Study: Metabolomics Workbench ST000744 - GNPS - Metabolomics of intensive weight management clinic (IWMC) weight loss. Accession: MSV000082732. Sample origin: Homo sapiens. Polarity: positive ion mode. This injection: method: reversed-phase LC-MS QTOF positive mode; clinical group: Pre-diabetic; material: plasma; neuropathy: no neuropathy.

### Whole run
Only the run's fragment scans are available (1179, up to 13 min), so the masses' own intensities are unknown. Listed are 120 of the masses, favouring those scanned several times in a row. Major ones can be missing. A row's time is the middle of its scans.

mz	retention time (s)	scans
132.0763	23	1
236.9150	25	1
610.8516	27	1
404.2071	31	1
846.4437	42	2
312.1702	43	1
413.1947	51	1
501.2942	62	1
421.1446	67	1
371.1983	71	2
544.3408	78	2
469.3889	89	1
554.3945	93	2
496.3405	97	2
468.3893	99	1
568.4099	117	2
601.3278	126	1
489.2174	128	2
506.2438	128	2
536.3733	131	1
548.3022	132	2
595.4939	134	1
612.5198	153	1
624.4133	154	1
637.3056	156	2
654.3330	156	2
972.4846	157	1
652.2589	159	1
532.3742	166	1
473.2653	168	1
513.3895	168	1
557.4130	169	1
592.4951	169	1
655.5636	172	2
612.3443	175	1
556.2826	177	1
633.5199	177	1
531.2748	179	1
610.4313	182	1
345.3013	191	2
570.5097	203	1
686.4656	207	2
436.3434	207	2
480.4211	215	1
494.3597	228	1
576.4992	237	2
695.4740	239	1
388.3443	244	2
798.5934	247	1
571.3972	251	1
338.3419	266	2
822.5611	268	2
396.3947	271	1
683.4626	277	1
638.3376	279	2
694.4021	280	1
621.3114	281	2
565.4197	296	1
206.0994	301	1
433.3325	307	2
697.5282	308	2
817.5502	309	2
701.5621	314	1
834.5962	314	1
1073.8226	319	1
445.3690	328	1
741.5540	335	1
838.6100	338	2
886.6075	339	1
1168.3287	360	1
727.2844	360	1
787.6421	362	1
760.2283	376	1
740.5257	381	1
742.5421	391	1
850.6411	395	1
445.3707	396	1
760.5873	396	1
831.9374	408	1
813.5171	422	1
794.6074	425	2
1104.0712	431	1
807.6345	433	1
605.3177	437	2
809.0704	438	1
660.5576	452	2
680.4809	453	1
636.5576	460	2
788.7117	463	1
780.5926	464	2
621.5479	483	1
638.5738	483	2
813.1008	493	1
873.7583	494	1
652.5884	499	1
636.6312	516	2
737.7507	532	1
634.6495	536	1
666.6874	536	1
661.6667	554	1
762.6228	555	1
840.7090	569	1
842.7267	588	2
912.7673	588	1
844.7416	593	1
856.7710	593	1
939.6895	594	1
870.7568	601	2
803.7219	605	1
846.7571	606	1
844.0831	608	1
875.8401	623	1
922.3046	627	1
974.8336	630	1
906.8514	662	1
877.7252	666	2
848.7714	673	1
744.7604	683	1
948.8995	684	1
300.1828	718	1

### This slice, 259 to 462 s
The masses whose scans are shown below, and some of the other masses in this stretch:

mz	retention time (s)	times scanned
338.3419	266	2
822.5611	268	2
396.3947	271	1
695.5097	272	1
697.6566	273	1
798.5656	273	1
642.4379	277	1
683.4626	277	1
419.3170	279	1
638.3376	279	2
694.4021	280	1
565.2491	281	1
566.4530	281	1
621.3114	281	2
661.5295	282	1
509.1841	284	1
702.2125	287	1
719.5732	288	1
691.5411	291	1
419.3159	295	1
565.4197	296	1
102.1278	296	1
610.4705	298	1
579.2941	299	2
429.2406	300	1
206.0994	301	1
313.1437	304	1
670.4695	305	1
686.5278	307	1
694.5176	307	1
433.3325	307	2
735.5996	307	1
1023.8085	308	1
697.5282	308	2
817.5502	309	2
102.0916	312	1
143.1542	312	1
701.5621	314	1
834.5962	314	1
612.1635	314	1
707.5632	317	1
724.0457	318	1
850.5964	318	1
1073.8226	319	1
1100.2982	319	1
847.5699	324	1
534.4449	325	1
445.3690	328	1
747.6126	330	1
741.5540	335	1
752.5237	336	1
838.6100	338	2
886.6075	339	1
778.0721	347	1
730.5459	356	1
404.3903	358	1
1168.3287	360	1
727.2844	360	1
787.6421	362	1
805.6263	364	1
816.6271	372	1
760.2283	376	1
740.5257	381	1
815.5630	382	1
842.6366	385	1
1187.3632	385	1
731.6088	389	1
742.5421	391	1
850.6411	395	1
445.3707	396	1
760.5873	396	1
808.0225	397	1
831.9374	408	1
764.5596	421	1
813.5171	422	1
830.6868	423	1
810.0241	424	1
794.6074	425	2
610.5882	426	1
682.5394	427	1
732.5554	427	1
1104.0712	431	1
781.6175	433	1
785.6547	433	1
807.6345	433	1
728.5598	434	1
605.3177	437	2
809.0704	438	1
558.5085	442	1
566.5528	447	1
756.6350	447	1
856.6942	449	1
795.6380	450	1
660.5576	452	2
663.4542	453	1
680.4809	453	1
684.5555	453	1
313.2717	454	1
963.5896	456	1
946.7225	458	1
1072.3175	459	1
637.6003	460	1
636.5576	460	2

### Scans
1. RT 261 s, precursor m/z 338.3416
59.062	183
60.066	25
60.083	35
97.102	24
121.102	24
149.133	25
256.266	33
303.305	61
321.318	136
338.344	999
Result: By mass alone: 121.102 C9H13+, 97.102 C7H13+. No confident formula. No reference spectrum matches.

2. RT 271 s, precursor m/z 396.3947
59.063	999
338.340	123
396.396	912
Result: Best ion formula, uncertain: C24H50N3O+. This ion alone may not settle the call.

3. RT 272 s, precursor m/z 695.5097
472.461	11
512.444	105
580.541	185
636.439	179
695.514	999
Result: Composition C37H73N2NaO6P+; not identified further. Confidence 0.98.
Annotated peaks:
  695.514 = C37H73N2NaO6P+ precursor
  636.439 = C34H64NNaO6P+ (C3H9N lost)

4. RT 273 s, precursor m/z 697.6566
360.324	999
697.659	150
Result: Best ion formula, uncertain: C44H86N2NaO2+. Confidence 0.89.

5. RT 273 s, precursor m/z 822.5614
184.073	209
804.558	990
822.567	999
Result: Probably PC 38:6;O, C46H80NO9P, as [M+H]+. Confidence 0.86.
Annotated peaks:
  822.567 = C46H81NO9P+ precursor
  804.558 = C46H79NO8P+ (H2O lost)
  184.073 = C5H15NO4P+

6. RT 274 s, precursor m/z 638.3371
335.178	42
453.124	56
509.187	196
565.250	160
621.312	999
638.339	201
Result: Best ion formula, uncertain: C33H54NO7P2+. Confidence 0.59.
Annotated peaks:
  638.339 = C33H54NO7P2+ precursor
  621.312 = C33H51O7P2+ (NH3 lost)
  565.250 = C29H43O7P2+ (C4H11N lost)
  509.187 = C25H35O7P2+
  453.124 = C21H27O7P2+
Possible structures for C33H50O7P2 [M+NH4]+ (probability):
  0.39 CC(C)(C)c1ccc(OP2OCC3(CO2)COP(=O)(Oc2ccc(C(C)(C)C)cc2C(C)(C)C)OC3)c(C(C)(C)C)c1
  0.61 none of these

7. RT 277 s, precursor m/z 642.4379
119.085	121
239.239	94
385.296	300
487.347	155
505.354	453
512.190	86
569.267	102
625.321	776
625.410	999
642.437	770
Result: Losses from the precursor: NH3 to 625.410. By mass alone: 119.085 C9H11+. No confident formula. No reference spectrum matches.

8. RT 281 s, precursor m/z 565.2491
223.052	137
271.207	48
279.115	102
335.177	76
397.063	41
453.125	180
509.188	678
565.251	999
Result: Best ion formula, uncertain: C29H43O7P2+.

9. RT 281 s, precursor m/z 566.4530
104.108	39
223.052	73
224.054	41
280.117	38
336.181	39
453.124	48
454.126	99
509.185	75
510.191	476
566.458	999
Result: Best ion formula, uncertain: C30H65NO6P+.

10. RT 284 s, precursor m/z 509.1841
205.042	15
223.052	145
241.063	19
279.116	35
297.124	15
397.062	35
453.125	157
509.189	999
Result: Likely metal adduct ion. Confidence 0.66.

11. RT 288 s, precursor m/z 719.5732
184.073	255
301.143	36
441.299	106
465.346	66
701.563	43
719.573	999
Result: Likely formula C39H79N2O7P ([M+H]+, ion C39H80N2O7P+). This scan alone may not settle the call. Confidence 0.81.
Annotated peaks:
  719.573 = C39H80N2O7P+ precursor
  701.563 = C39H78N2O6P+ (H2O lost)
  465.346 = C23H50N2O5P+
  441.299 = C21H46O7P+
  301.143 = C18H21O4+
  184.073 = C5H15NO4P+

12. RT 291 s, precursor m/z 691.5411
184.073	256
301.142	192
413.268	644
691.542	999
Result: Ranked ion formulas (unconfirmed): C37H76N2O7P+ 0.86; C44H71N2O4+ 0.14. Top candidate: [M+H]+ of C37H75N2O7P. Assuming C37H76N2O7P+: fragments: 413.268 C19H42O7P+, 184.073 C5H15NO4P+. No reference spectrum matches.

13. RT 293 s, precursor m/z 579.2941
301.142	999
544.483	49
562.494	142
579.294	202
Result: Best ion formula, uncertain: C32H44NaO8+. This scan alone may not settle the call. Confidence 0.90.

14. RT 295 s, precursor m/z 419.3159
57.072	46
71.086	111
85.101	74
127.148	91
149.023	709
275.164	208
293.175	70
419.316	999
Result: Likely Diisononyl phthalate, CC(C)CCCCCCOC(=O)c1ccccc1C(=O)OCCCCCCC(C)C or a close isomer (C26H42O4, [M+H]+). Confidence 0.76. Likely class: Benzene and substituted derivatives.
Annotated peaks:
  419.316 = C26H43O4+ precursor
  293.175 = C17H25O4+
  275.164 = C17H23O3+
  149.023 = C8H5O3+
  127.148 = C9H19+
  85.101 = C6H13+
  71.086 = C5H11+

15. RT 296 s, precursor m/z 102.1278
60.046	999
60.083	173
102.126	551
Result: Best ion formula, uncertain: C6H16N+.

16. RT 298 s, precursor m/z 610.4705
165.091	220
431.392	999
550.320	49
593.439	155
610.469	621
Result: Best ion formula, uncertain: C35H64NO7+. This scan alone may not settle the call.

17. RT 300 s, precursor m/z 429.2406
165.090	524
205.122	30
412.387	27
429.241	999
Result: Best ion formula, uncertain: C24H38KO4+. This ion alone may not settle the call. Confidence 0.73.
Annotated peaks:
  429.241 = C24H38KO4+ precursor
  205.122 = C13H17O2+
  165.090 = C10H13O2+

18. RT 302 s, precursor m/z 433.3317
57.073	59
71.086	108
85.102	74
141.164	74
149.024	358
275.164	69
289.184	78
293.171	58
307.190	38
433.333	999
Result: Likely formula C27H44O4 ([M+H]+, ion C27H45O4+). Confidence 0.92. Likely class: Benzene and substituted derivatives. This scan alone may not settle the call.
Annotated peaks:
  433.333 = C27H45O4+ precursor
  307.190 = C18H27O4+
  275.164 = C17H23O3+
  149.024 = C8H5O3+
  141.164 = C10H21+
  71.086 = C5H11+
Possible structures for C27H44O4 [M+H]+ (probability):
  0.13 2-O-decyl 1-O-nonyl benzene-1,2-dicarboxylate, CCCCCCCCCCOC(=O)c1ccccc1C(=O)OCCCCCCCCC
  0.87 none of these

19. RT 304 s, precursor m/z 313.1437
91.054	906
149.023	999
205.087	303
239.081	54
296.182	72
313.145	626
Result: Likely Benzyl butyl phthalate, CCCCOC(=O)c1ccccc1C(=O)OCc1ccccc1 or a close isomer (C19H20O4, [M+H]+). Confidence 0.81.
Annotated peaks:
  313.145 = C19H21O4+ precursor
  205.087 = C12H13O3+
  149.023 = C8H5O3+
  91.054 = C7H7+
Possible structures for C19H20O4 [M+H]+ (probability):
  0.45 Benzyl butyl phthalate, CCCCOC(=O)c1ccccc1C(=O)OCc1ccccc1
  0.55 none of these

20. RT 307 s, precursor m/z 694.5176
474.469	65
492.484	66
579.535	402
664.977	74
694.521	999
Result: Ranked ion formulas (unconfirmed): C40H73NO6P+ 0.29. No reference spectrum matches.

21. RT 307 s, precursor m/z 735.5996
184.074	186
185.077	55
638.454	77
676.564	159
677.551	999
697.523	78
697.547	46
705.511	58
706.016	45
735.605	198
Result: Best ion formula, uncertain: C40H84N2O7P+. Confidence 0.77.
Annotated peaks:
  735.605 = C40H84N2O7P+ precursor
  677.551 = C38H78O7P+ (C2H6N2 lost)
  676.564 = C38H79NO6P+ (C2H5NO lost)
  184.074 = C5H15NO4P+

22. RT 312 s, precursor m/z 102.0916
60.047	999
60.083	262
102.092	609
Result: Best ion formula, uncertain: C5H12NO+.

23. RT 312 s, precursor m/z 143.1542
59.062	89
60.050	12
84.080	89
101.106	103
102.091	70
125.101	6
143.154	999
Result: Best ion formula, uncertain: C8H19N2+. This spectrum alone may not be enough to confirm it.

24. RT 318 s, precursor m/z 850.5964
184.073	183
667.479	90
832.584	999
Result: Probably PC 40:6;O, C48H84NO9P, as [M+H]+. Confidence 0.84.
Annotated peaks:
  832.584 = C48H83NO8P+ (H2O lost)
  184.073 = C5H15NO4P+

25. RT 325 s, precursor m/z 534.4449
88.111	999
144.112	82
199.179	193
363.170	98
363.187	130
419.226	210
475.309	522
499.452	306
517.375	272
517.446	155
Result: By mass alone: 144.112 C6H14N3O+, 88.111 C5H14N+. No confident formula. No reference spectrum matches.

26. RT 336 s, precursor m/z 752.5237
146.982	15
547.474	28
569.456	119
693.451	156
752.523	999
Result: Composition C40H76NNaO8P+; not identified further.

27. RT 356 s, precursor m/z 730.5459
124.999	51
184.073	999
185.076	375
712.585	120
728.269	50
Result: Best ion formula, uncertain: C40H77NO8P+. Confidence 0.77.
Annotated peaks:
  184.073 = C5H15NO4P+
  124.999 = C2H6O4P+

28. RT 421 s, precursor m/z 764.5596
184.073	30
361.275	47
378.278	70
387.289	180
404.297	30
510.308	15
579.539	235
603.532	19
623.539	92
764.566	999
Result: Losses from the precursor: C2H8NO4P to 623.539. No confident formula. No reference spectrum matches. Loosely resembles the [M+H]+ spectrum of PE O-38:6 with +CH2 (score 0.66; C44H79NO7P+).

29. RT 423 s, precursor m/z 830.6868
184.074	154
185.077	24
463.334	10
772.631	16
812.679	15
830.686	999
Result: A weak lead: SM 42:2;O3, C47H93N2O7P, [M+H]+. The selected precursor is its M+1 isotope peak. Confidence 0.50.

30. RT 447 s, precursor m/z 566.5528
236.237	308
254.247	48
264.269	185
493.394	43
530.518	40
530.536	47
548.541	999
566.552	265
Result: Likely formula C36H71NO3 ([M+H]+, ion C36H72NO3+). Confidence 0.99.
Annotated peaks:
  566.552 = C36H72NO3+ precursor
  548.541 = C36H70NO2+ (H2O lost)
  264.269 = C18H34N+
  254.247 = C16H32NO+
  236.237 = C16H30N+

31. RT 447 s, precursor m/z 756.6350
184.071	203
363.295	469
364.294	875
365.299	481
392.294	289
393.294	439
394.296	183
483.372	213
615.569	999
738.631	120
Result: Composition C44H86NO8+; not identified further. This scan alone may not settle the call.

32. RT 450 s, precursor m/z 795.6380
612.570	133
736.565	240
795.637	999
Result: Likely formula C44H89N2O6P ([M+Na]+, ion C44H89N2NaO6P+). Confidence 0.95. Likely class: Sphingolipids.
Annotated peaks:
  795.637 = C44H89N2NaO6P+ precursor
  736.565 = C41H80NNaO6P+ (C3H9N lost)

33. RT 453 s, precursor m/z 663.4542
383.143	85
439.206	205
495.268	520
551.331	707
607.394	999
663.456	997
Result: [M+H]+ of Tris(2,4-di-tert-butylphenyl)phosphate (C42H63O4P); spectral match. CC(C)(C)c1ccc(OP(=O)(Oc2ccc(C(C)(C)C)cc2C(C)(C)C)Oc2ccc(C(C)(C)C)cc2C(C)(C)C)c(C(C)(C)C)c1.
Annotated peaks:
  663.456 = C42H64O4P+ precursor
  607.394 = C38H56O4P+ (C4H8 lost)
  551.331 = C34H48O4P+
  495.268 = C30H40O4P+
  383.143 = C22H24O4P+

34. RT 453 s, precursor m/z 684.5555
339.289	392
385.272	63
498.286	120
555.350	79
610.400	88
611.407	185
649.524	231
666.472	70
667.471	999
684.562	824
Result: Fragments are those of a diacylglycerol. Mass fits DG 18:1_22:6, C43H70O5, as [M+NH4]+.
Annotated peaks:
  684.562 = C43H74NO5+ precursor
  385.272 = C25H37O3+
  339.289 = C21H39O3+

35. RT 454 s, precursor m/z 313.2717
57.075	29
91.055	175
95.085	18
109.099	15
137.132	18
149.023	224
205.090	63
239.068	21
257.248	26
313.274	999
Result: By mass alone: 137.132 C10H17+, 95.085 C7H11+, 91.055 C7H7+. Possible markers: 91.055 (benzyl or tropylium). No confident formula. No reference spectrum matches.

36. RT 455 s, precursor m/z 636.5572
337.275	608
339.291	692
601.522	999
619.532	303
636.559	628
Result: diacylglycerol; DG 18:1_18:2; C39H70O5; [M+NH4]+. Double-bond positions are not determined.
Annotated peaks:
  636.559 = C39H74NO5+ precursor
  619.532 = C39H71O5+ (NH3 lost)
  601.522 = C39H69O4+ (H2O + NH3 lost)
  339.291 = C21H39O3+
  337.275 = C21H37O3+

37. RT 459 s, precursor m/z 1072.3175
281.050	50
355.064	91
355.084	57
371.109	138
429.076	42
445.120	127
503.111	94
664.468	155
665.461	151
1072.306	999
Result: Likely siloxane background ion. This scan alone may not settle the call. Confidence 0.93.

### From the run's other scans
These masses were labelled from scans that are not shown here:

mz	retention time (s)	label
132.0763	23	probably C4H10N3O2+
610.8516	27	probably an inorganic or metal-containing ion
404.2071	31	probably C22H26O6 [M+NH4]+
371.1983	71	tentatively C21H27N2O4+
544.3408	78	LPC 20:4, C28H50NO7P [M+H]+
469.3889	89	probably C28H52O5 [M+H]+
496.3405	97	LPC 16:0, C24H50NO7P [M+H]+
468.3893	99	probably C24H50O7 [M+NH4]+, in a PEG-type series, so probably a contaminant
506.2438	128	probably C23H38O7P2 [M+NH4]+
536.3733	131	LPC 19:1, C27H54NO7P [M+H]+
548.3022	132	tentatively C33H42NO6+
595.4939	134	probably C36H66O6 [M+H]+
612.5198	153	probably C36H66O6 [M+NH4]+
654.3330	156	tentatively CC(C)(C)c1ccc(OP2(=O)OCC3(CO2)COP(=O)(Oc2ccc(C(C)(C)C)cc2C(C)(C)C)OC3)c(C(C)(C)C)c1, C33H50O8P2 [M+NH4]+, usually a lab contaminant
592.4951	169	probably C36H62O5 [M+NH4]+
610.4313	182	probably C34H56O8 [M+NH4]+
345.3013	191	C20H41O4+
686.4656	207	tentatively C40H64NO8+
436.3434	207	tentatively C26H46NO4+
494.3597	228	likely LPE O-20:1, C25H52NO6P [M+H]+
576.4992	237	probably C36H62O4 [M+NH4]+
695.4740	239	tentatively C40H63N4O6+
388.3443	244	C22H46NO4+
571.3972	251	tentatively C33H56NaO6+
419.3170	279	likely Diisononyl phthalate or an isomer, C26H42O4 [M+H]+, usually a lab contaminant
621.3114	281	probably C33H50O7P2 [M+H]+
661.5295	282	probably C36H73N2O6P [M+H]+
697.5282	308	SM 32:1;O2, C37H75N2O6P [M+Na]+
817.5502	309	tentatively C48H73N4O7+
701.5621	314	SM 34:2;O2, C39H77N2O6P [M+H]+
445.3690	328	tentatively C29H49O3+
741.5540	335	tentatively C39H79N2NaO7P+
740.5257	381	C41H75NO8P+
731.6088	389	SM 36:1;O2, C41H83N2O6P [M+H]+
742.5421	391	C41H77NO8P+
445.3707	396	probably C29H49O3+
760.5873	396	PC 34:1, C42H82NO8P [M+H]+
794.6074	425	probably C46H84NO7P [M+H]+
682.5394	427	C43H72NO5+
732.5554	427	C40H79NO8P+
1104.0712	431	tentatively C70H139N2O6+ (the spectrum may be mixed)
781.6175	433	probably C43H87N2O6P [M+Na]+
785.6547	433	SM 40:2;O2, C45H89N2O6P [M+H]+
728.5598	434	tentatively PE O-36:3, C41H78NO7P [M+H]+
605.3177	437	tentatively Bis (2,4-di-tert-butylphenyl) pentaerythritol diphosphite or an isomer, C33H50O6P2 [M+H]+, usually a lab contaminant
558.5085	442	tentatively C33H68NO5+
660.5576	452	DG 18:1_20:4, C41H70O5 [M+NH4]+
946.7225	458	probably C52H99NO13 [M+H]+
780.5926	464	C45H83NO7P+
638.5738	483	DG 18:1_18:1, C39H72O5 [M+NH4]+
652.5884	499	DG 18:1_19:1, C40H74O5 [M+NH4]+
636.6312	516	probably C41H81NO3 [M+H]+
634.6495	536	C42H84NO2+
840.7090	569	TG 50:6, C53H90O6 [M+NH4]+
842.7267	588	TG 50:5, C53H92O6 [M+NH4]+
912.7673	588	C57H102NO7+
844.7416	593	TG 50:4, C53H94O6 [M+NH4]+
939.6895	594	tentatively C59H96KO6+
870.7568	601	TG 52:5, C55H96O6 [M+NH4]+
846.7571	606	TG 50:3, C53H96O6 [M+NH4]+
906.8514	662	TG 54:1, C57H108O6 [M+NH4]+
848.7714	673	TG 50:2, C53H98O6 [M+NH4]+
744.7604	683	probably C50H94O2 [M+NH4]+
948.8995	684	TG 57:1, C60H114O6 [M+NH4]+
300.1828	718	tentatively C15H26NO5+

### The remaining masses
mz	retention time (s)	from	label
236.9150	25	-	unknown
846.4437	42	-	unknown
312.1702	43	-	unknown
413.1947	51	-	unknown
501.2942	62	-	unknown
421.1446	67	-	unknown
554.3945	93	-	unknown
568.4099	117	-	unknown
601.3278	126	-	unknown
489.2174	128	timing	probably [M+H]+ of the molecule that gives 506.2438 (C23H38O7P2)
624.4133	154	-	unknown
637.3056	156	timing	probably [M+H]+ of the molecule that gives 654.3330 (C33H50O8P2), usually a lab contaminant
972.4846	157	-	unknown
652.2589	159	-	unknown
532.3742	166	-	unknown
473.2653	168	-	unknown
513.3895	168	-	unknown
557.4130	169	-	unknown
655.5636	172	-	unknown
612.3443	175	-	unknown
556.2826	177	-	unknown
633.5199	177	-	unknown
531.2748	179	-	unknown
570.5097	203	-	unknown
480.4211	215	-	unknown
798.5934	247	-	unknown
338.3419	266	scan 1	unknown
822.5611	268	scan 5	likely PC 38:6;O, C46H80NO9P [M+H]+
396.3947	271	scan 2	tentatively C24H50N3O+
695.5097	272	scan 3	C37H73N2NaO6P+
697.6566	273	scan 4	tentatively C44H86N2NaO2+
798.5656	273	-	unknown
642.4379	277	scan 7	unknown
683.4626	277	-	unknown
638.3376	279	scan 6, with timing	probably [M+NH4]+ of the molecule that gives 621.3114 (C33H50O7P2)
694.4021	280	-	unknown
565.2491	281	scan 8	tentatively C29H43O7P2+
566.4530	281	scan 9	tentatively C30H65NO6P+
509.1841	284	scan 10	probably a metal adduct ion
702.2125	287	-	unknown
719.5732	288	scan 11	probably C39H79N2O7P [M+H]+
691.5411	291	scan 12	unknown
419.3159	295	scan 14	likely Diisononyl phthalate or an isomer, C26H42O4 [M+H]+, usually a lab contaminant
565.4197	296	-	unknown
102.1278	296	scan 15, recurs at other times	tentatively C6H16N+ (perhaps background, or a peak's tail)
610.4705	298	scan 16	tentatively C35H64NO7+
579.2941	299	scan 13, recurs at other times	tentatively C32H44NaO8+ (perhaps background, or a peak's tail)
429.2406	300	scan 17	tentatively C24H38KO4+
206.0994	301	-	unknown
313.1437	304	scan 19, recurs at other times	likely Benzyl butyl phthalate or an isomer, C19H20O4 [M+H]+, usually a lab contaminant (perhaps background, or a peak's tail)
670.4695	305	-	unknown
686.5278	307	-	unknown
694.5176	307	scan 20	unknown
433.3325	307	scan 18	probably C27H44O4 [M+H]+
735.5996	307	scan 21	tentatively C40H84N2O7P+
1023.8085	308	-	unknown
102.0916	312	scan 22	tentatively C5H12NO+
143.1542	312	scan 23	tentatively C8H19N2+
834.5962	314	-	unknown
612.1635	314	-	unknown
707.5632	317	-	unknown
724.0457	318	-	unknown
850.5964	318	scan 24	likely PC 40:6;O, C48H84NO9P [M+H]+
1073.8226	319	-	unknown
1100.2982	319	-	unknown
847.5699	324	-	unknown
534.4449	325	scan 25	unknown
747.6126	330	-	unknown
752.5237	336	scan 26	probably C40H76NNaO8P+
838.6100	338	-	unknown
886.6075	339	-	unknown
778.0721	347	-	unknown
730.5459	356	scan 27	tentatively C40H77NO8P+
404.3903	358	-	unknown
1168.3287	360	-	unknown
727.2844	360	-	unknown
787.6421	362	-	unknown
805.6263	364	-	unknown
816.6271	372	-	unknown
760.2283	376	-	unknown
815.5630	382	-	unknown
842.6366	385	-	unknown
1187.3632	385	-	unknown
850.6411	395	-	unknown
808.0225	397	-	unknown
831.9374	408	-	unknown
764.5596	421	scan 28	unknown
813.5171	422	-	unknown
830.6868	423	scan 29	perhaps an isotope peak of C47H94N2O7P+
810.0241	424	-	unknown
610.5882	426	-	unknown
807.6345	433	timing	probably [M+Na]+ of the molecule that gives 785.6547 (SM 40:2;O2)
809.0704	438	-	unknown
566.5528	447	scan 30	probably C36H71NO3 [M+H]+
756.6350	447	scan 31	probably C44H86NO8+
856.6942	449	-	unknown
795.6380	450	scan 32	probably C44H89N2O6P [M+Na]+
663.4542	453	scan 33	putatively Tris(2,4-di-tert-butylphenyl)phosphate, C42H63O4P [M+H]+, usually a lab contaminant
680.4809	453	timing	probably [M+NH4]+ of the molecule that gives 663.4542 (putatively Tris(2,4-di-tert-butylphenyl)phosphate), usually a lab contaminant
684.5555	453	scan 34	DG 18:1_22:6, C43H70O5 [M+NH4]+
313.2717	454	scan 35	unknown
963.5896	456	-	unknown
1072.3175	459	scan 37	probably a siloxane background ion
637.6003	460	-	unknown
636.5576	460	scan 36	DG 18:1_18:2, C39H70O5 [M+NH4]+
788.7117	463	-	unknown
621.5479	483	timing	probably [M+H]+ of the molecule that gives 638.5738 (DG 18:1_18:1)
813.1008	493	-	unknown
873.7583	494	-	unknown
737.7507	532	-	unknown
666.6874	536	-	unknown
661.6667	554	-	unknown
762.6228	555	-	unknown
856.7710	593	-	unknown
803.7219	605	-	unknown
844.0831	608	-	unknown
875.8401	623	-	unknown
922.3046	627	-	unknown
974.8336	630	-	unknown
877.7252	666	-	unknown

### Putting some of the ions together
- At 128 s, 2 masses probably come from one molecule, C23H38O7P2: 506.2438 [M+NH4]+ and 489.2174 [M+H]+.
- At 156 s, 2 masses probably come from one molecule, tentatively CC(C)(C)c1ccc(OP2(=O)OCC3(CO2)COP(=O)(Oc2ccc(C(C)(C)C)cc2C(C)(C)C)OC3)c(C(C)(C)C)c1 (C33H50O8P2), usually a lab contaminant: 654.3330 [M+NH4]+ and 637.3056 [M+H]+.
- At 281 s, 2 masses probably come from one molecule, C33H50O7P2: 621.3114 [M+H]+ and 638.3376 [M+NH4]+.
- At 433 s, 2 masses probably come from one molecule, SM 40:2;O2 (C45H89N2O6P): 785.6547 [M+H]+ and 807.6345 [M+Na]+.
- At 453 s, 2 masses probably come from one molecule, putatively Tris(2,4-di-tert-butylphenyl)phosphate (C42H63O4P), usually a lab contaminant: 663.4542 [M+H]+ and 680.4809 [M+NH4]+.
- At 483 s, 2 masses probably come from one molecule, DG 18:1_18:1 (C39H72O5): 638.5738 [M+NH4]+ and 621.5479 [M+H]+.